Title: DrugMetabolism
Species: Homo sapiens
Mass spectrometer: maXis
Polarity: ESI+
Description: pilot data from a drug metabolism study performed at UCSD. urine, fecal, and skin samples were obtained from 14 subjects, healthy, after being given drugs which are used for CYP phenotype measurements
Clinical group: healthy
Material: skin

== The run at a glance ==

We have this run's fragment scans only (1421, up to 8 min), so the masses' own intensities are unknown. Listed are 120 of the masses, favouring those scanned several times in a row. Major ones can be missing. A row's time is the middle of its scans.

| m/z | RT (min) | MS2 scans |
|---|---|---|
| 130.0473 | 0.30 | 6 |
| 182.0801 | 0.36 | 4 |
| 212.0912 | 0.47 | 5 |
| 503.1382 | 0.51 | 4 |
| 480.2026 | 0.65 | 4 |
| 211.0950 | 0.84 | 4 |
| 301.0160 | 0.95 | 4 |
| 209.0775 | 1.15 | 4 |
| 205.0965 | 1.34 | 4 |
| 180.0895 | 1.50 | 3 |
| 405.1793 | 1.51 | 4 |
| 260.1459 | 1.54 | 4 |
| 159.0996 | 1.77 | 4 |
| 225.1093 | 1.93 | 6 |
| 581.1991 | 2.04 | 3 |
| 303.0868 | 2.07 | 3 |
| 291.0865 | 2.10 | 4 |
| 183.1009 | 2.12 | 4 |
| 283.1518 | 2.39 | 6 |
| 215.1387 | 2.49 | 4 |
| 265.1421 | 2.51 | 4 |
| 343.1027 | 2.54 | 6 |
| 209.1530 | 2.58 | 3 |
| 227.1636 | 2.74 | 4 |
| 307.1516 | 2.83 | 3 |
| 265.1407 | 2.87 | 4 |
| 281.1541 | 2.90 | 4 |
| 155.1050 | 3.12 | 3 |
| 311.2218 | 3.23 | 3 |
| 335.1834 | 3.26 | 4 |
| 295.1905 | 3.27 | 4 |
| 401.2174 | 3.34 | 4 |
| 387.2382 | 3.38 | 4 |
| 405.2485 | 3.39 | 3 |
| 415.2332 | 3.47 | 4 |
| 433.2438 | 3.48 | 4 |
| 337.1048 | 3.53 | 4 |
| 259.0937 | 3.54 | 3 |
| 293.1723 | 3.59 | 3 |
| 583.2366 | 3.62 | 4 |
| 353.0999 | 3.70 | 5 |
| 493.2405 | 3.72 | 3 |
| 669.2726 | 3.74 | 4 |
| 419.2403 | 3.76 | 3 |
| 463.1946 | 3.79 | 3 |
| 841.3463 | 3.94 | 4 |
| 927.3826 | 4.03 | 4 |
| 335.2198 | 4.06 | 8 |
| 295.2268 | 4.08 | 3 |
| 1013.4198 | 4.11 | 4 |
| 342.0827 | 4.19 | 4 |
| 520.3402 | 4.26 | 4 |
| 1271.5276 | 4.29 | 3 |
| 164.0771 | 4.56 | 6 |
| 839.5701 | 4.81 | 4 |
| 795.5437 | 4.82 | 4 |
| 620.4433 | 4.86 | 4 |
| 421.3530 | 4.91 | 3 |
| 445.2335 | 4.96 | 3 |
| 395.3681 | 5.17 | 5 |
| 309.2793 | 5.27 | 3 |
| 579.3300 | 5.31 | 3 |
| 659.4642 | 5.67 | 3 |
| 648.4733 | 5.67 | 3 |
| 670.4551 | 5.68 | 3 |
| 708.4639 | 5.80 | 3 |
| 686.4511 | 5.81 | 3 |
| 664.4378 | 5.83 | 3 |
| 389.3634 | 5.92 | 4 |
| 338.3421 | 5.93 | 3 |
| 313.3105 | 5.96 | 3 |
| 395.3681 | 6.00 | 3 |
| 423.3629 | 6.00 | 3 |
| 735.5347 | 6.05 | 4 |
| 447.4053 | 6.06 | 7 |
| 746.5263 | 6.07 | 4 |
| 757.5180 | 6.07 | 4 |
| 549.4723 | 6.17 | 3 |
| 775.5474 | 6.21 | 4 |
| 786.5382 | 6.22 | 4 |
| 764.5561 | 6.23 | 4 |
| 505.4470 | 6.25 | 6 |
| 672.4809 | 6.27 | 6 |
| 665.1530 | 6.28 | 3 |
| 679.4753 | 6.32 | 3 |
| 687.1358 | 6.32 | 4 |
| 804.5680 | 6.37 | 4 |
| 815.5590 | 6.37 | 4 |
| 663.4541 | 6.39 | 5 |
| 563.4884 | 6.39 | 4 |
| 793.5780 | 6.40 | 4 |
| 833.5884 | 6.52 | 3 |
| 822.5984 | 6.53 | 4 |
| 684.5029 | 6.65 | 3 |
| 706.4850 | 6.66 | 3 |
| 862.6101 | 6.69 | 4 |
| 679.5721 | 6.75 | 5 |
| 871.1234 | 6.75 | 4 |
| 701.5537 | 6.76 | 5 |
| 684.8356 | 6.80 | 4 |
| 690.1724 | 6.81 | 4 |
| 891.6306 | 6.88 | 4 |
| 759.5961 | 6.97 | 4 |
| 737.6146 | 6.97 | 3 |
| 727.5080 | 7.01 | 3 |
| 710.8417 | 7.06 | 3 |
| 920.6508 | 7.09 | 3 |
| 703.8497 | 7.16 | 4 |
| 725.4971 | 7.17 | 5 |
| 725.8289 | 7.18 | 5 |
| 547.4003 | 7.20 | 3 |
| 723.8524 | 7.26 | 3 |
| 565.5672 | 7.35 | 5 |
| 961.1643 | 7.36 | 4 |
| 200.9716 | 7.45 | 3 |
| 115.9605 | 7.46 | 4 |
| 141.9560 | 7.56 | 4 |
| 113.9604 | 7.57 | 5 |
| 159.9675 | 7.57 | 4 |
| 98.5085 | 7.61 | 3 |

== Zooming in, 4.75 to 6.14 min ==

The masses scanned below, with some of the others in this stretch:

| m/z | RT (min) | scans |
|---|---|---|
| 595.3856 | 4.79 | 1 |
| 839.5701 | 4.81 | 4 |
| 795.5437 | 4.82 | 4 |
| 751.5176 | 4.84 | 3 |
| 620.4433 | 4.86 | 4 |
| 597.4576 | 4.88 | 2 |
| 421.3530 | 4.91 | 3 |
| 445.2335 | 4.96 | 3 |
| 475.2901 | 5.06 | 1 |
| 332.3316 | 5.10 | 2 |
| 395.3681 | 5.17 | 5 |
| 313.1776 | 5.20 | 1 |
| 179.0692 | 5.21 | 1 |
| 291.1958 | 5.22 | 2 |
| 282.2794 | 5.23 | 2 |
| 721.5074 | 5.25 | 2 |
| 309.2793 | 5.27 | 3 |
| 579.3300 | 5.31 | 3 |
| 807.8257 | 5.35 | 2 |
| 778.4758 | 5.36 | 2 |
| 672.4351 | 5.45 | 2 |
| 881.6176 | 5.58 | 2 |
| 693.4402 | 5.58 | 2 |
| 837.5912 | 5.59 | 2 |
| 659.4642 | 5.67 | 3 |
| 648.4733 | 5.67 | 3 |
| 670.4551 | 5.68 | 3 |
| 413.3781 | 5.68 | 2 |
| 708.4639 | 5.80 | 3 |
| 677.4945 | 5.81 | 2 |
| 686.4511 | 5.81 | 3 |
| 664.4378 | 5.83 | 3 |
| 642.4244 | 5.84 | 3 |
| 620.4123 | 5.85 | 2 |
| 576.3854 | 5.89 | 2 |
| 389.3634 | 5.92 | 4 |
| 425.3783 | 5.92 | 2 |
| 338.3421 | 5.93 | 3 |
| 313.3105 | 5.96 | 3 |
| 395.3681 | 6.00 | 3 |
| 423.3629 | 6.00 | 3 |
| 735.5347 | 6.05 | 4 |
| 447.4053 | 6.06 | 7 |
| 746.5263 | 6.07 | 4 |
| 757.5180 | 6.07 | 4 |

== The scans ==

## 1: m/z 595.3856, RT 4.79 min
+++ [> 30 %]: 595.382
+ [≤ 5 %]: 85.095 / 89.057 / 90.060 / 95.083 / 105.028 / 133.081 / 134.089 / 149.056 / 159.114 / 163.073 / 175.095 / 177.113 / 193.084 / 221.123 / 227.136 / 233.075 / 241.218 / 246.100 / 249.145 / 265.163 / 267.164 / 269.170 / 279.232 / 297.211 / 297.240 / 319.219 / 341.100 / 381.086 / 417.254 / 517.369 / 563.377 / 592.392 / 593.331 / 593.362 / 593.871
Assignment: Tentative composition C31H56NaO9+. A better scan would help confirm this.

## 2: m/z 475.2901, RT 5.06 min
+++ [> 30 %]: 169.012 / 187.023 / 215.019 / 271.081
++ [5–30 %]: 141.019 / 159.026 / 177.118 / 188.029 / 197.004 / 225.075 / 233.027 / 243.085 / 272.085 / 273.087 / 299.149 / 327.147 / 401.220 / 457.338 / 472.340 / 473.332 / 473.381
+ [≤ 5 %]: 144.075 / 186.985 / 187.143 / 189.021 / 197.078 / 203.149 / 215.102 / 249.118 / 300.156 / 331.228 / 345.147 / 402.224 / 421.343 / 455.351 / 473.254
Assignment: C24H43O9+; most likely C24H42O9 as [M+H]+. No structure assigned. (p = 0.93). Class: Carboxylic acids and derivatives.
Chance of each structure for C24H42O9 [M+H]+:
- CCCCOC(=O)CC(C(=O)OCCCC)C(C(=O)OCCCC)C(O)C(=O)OCCCC (in silico), p=15%
- not listed, p=85%
Peak assignments:
- 141.019: C6H5O4+
- 169.012: C7H5O5+
- 187.023: C7H7O6+
- 215.019: C8H7O7+
- 225.075: C11H13O5+
- 233.027: C8H9O8+
- 243.085: C11H15O6+
- 299.149: C15H23O6+

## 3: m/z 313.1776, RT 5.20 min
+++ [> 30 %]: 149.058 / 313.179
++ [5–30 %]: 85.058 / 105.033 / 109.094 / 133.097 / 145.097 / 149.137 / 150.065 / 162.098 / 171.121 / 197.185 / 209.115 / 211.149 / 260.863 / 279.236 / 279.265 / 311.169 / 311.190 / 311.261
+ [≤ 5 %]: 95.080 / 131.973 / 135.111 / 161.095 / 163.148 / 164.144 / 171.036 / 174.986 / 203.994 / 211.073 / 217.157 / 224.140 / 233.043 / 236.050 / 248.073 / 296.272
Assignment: Octinoxate, CCCCC(CC)COC(=O)C=Cc1ccc(OC)cc1; C18H26O3, [M+Na]+. No standard was run. (p = 0.93). Class: Cinnamic acids and derivatives. This ion alone may not settle the call.
Peak assignments:
- 105.033: C7H5O+
- 161.095: C11H13O+
- 211.073: C12H12NaO2+
- 211.149: C16H19+
- 313.179: C18H26NaO3+ (precursor)

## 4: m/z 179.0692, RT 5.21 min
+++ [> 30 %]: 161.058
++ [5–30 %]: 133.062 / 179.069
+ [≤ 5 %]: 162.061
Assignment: Composition C10H11O3+; not identified further. May be an in-source fragment. (p = 1.00).
Peak assignments:
- 161.058: C10H9O2+ (loss of H2O)
- 179.069: C10H11O3+ (precursor)

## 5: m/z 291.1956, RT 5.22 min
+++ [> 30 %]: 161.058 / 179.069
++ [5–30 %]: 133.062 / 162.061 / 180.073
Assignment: Comes out with scan 3, and together they fit one molecule, C18H26O3, as [M+Na]+ there and [M+H]+ here. Putatively Octinoxate (C18H26O3, [M+H]+): O(CC(CC)CCCC)C(=O)C=Cc1ccc(OC)cc1. Compound class: Phenylpropanoids and polyketides > Cinnamic acids and derivatives.
Peak assignments:
- 161.058: C10H9O2+ from *C(=O)C=Cc1ccc(OC)cc1
- 179.069: C10H11O3+ from *OC(=O)C=Cc1ccc(OC)cc1

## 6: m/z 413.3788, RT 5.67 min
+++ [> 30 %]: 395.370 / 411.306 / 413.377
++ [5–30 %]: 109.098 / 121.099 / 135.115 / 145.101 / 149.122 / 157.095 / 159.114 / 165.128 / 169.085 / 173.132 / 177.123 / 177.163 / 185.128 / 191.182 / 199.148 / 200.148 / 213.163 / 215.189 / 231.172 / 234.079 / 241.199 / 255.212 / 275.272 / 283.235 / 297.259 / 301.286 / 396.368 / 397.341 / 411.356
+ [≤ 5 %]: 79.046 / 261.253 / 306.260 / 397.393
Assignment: Tentative composition C29H49O+.

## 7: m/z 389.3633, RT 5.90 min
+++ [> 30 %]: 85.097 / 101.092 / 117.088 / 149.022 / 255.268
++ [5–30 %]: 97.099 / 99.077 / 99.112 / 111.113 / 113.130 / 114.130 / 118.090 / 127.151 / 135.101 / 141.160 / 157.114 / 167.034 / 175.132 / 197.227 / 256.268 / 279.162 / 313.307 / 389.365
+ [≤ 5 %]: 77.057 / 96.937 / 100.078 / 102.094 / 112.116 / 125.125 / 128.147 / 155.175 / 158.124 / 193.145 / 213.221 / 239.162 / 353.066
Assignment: Tentative composition C23H49O4+. Some main peaks are unassigned, so the spectrum may be mixed.

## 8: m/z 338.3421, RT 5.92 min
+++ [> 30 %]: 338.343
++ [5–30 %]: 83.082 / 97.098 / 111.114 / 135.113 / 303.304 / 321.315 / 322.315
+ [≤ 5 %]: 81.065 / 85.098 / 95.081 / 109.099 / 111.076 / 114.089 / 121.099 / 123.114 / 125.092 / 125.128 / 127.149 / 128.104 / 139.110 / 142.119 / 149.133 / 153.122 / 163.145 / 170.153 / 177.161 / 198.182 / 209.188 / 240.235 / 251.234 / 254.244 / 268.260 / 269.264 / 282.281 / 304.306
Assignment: Composition C22H44NO+; not identified further. A better scan would help confirm this.

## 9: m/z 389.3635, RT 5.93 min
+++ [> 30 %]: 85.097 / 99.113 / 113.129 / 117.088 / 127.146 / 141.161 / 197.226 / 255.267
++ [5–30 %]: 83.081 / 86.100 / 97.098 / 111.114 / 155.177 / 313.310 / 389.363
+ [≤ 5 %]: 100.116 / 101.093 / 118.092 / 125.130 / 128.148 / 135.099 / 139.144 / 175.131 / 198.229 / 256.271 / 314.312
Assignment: Tentative composition C23H49O4+. Some main peaks are unassigned, so the spectrum may be mixed.

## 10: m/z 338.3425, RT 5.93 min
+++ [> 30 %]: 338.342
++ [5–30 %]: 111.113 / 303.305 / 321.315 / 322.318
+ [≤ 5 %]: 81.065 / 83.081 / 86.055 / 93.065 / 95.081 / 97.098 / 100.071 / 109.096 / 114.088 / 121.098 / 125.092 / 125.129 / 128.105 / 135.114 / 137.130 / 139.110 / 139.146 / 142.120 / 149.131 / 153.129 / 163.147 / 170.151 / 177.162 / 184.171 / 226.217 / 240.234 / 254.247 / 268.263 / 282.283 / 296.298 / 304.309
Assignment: Composition C22H44NO+; not identified further. A better scan would help confirm this.

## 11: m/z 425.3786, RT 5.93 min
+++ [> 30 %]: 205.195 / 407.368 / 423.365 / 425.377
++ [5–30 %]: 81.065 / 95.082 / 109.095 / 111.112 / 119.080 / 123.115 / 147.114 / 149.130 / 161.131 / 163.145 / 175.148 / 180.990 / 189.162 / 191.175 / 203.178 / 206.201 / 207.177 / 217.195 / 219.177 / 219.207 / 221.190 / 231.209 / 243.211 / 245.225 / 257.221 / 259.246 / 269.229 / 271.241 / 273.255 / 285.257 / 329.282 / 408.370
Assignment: Composition C30H49O+; not identified further. (p = 0.99). Class: Prenol lipids.
Peak assignments:
- 123.115: C9H15+
- 161.131: C12H17+
- 175.148: C13H19+
- 189.162: C14H21+
- 203.178: C15H23+
- 205.195: C15H25+
- 217.195: C16H25+
- 221.190: C15H25O+
- 231.209: C17H27+
- 243.211: C18H27+
- 245.225: C18H29+
- 271.241: C20H31+
- 273.255: C20H33+
- 285.257: C21H33+
- 329.282: C23H37O+ (loss of C7H12)
- 407.368: C30H47+ (loss of H2O)
- 425.377: C30H49O+ (precursor)

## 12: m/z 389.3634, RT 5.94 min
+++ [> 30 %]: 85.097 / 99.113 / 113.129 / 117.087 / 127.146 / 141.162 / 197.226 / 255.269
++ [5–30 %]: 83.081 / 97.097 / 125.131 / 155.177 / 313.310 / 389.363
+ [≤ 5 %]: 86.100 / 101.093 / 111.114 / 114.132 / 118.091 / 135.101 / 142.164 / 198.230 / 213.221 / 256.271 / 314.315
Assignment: Tentative composition C23H49O4+. Some main peaks are unassigned, so the spectrum may be mixed.

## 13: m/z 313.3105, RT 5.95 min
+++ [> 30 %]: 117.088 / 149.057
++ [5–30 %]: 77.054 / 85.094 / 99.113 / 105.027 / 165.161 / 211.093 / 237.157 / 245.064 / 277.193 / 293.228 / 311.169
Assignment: Tentative composition C20H41O2+. Some main peaks are unassigned, so the spectrum may be mixed.

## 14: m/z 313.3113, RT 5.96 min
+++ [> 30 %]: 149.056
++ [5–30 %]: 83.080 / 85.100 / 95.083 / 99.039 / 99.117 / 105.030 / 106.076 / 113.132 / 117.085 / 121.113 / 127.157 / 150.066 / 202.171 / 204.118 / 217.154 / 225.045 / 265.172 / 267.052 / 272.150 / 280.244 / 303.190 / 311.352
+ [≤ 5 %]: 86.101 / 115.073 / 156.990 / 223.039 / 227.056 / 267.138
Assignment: Fragments with one fitting formula: 113.132 C8H17+, 99.117 C7H15+, 85.100 C6H13+.

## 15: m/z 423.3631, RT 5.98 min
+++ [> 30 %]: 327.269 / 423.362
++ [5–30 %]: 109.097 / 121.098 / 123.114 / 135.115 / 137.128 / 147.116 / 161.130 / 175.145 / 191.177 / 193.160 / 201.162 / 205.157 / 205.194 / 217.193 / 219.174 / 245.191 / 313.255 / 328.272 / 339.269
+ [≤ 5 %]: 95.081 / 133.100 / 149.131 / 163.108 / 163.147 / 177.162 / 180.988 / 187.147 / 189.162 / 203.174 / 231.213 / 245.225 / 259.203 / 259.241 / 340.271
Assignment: C30H47O+; most likely C30H46O as [M+H]+. No structure assigned. (p = 0.84).
Peak assignments:
- 133.100: C10H13+
- 135.115: C10H15+
- 147.116: C11H15+
- 149.131: C11H17+
- 161.130: C12H17+
- 163.147: C12H19+
- 177.162: C13H21+
- 187.147: C14H19+
- 189.162: C14H21+
- 191.177: C14H23+
- 201.162: C15H21+
- 205.157: C14H21O+
- 205.194: C15H25+
- 217.193: C16H25+
- 219.174: C15H23O+
- 245.191: C17H25O+
- 245.225: C18H29+
- 259.203: C18H27O+
- 259.241: C19H31+
- 327.269: C23H35O+ (loss of C7H12)
- 339.269: C24H35O+ (loss of C6H12)
- 423.362: C30H47O+ (precursor)

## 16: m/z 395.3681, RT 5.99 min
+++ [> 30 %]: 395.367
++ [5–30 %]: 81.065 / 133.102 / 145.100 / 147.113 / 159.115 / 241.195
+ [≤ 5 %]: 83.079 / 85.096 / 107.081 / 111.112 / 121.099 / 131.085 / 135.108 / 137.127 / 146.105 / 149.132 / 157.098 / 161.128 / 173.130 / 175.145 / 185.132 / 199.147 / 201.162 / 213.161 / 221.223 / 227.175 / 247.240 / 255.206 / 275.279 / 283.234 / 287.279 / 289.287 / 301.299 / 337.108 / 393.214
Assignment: Composition C29H47+; not identified further. A better scan would help confirm this. (p = 0.90).
Peak assignments:
- 121.099: C9H13+
- 131.085: C10H11+
- 133.102: C10H13+
- 145.100: C11H13+
- 149.132: C11H17+
- 159.115: C12H15+
- 185.132: C14H17+
- 199.147: C15H19+
- 201.162: C15H21+
- 213.161: C16H21+
- 221.223: C16H29+
- 241.195: C18H25+
- 247.240: C18H31+
- 289.287: C21H37+
- 395.367: C29H47+ (precursor)

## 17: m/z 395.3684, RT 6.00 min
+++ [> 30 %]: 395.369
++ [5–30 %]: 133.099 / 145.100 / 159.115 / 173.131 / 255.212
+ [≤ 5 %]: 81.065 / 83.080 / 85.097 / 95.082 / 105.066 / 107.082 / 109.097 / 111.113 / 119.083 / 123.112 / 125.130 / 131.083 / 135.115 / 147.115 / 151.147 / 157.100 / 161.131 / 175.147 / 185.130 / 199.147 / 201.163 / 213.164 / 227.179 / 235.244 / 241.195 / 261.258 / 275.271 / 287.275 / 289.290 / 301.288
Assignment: Tentative composition C29H47+. (p = 0.88).
Chance of each structure:
- Ikshusterol, CCC(CCC(C)C1CCC2C3C(O)C=C4CC(O)CCC4(C)C3CCC12C)C(C)C as [M+H-2H2O]+, p=19%
- Stigmast-4-ene-3,6-diol, CCC(CCC(C)C1CCC2C3CC(O)C4=CC(O)CCC4(C)C3CCC12C)C(C)C as [M+H-2H2O]+, p=4%
- CCC(CCC(C)C1CCC2C3C=CC4=CC=CCC4(C)C3CCC12C)C(C)C as [M+H]+, p=4%
- not listed, p=73%
Peak assignments:
- 131.083: C10H11+
- 135.115: C10H15+
- 145.100: C11H13+
- 147.115: C11H15+
- 151.147: C11H19+
- 157.100: C12H13+
- 159.115: C12H15+
- 161.131: C12H17+
- 173.131: C13H17+
- 175.147: C13H19+
- 185.130: C14H17+
- 199.147: C15H19+
- 201.163: C15H21+
- 213.164: C16H21+
- 227.179: C17H23+
- 241.195: C18H25+
- 255.212: C19H27+
- 261.258: C19H33+
- 275.271: C20H35+
- 287.275: C21H35+
- 289.290: C21H37+
- 301.288: C22H37+ (loss of C7H10)
- 395.369: C29H47+ (precursor)

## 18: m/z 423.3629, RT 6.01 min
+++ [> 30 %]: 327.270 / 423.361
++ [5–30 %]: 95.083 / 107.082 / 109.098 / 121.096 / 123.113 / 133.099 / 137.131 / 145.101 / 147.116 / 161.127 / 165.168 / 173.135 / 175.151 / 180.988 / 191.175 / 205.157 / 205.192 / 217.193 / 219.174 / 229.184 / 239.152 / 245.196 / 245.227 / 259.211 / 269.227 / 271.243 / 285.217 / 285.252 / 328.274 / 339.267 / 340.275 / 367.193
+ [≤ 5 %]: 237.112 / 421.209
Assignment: C30H47O+; most likely C30H46O as [M+H]+. No structure assigned. (p = 0.80).
Peak assignments:
- 133.099: C10H13+
- 137.131: C10H17+
- 145.101: C11H13+
- 147.116: C11H15+
- 205.157: C14H21O+
- 217.193: C16H25+
- 219.174: C15H23O+
- 245.227: C18H29+
- 269.227: C20H29+
- 271.243: C20H31+
- 327.270: C23H35O+ (loss of C7H12)
- 339.267: C24H35O+ (loss of C6H12)
- 423.361: C30H47O+ (precursor)

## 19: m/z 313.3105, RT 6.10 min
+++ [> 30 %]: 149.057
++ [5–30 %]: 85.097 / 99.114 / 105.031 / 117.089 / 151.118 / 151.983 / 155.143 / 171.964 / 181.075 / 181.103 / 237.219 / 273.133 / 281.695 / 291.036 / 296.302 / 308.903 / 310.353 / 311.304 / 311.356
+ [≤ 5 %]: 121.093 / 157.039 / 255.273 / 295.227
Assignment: Tentative composition C20H41O2+. Some main peaks are unassigned, so the spectrum may be mixed.

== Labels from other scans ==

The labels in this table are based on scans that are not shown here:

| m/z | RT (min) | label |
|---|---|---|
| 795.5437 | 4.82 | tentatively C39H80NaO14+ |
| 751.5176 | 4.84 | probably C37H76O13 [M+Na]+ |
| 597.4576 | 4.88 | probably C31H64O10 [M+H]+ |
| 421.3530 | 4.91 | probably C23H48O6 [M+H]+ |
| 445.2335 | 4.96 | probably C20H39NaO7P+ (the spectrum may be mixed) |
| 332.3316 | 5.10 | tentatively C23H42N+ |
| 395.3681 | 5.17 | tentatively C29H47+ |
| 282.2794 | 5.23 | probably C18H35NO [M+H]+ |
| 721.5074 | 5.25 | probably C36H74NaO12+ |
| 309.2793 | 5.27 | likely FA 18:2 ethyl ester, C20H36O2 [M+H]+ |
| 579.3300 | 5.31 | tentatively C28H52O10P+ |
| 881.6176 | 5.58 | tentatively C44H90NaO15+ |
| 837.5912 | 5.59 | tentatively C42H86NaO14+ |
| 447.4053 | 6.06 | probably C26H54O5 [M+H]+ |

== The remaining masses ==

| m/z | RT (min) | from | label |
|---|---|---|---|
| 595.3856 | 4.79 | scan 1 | tentatively C31H56NaO9+ |
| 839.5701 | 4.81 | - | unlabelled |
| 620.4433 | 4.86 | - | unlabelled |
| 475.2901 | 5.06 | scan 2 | probably C24H42O9 [M+H]+ |
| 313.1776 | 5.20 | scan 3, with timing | probably [M+Na]+ of the molecule that gives 291.1958 (putatively Octinoxate), usually a lab contaminant |
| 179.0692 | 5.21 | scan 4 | C10H11O3+ |
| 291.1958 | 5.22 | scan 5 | putatively Octinoxate, C18H26O3 [M+H]+, usually a lab contaminant |
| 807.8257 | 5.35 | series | probably a PEG-type polymer or detergent, in a series 44.026 Da apart in neutral mass |
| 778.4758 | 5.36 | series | probably a PEG-type polymer or detergent, in a series 44.026 Da apart in neutral mass |
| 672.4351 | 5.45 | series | probably a PEG-type polymer or detergent, in a series 44.026 Da apart in neutral mass |
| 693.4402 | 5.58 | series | probably a PEG-type polymer or detergent, in a series 44.026 Da apart in neutral mass |
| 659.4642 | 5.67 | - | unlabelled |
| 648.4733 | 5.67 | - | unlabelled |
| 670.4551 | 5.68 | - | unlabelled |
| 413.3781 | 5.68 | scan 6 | tentatively C29H49O+ |
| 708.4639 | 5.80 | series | probably a PEG-type polymer or detergent, in a series 44.026 Da apart in neutral mass |
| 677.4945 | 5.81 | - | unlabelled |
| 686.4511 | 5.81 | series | probably a PEG-type polymer or detergent, in a series 44.026 Da apart in neutral mass |
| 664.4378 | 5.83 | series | probably a PEG-type polymer or detergent, in a series 44.026 Da apart in neutral mass |
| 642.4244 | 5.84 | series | probably a PEG-type polymer or detergent, in a series 44.026 Da apart in neutral mass |
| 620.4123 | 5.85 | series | probably a PEG-type polymer or detergent, in a series 44.026 Da apart in neutral mass |
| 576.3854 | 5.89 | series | probably a PEG-type polymer or detergent, in a series 44.026 Da apart in neutral mass |
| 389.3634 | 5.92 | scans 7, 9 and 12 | tentatively C23H49O4+ (the spectrum may be mixed) |
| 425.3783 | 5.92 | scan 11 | C30H49O+ |
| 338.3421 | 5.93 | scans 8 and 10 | probably C22H44NO+ |
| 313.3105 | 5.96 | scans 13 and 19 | tentatively C20H41O2+ (the spectrum may be mixed) |
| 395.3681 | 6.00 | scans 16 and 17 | probably C29H47+ |
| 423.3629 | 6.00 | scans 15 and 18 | probably C30H46O [M+H]+ |
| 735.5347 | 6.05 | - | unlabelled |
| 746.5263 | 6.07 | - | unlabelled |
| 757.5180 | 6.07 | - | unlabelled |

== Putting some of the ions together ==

- At 5.22 min, 2 masses probably come from one molecule, putatively Octinoxate (C18H26O3), usually a lab contaminant: 291.1958 [M+H]+ and 313.1776 [M+Na]+.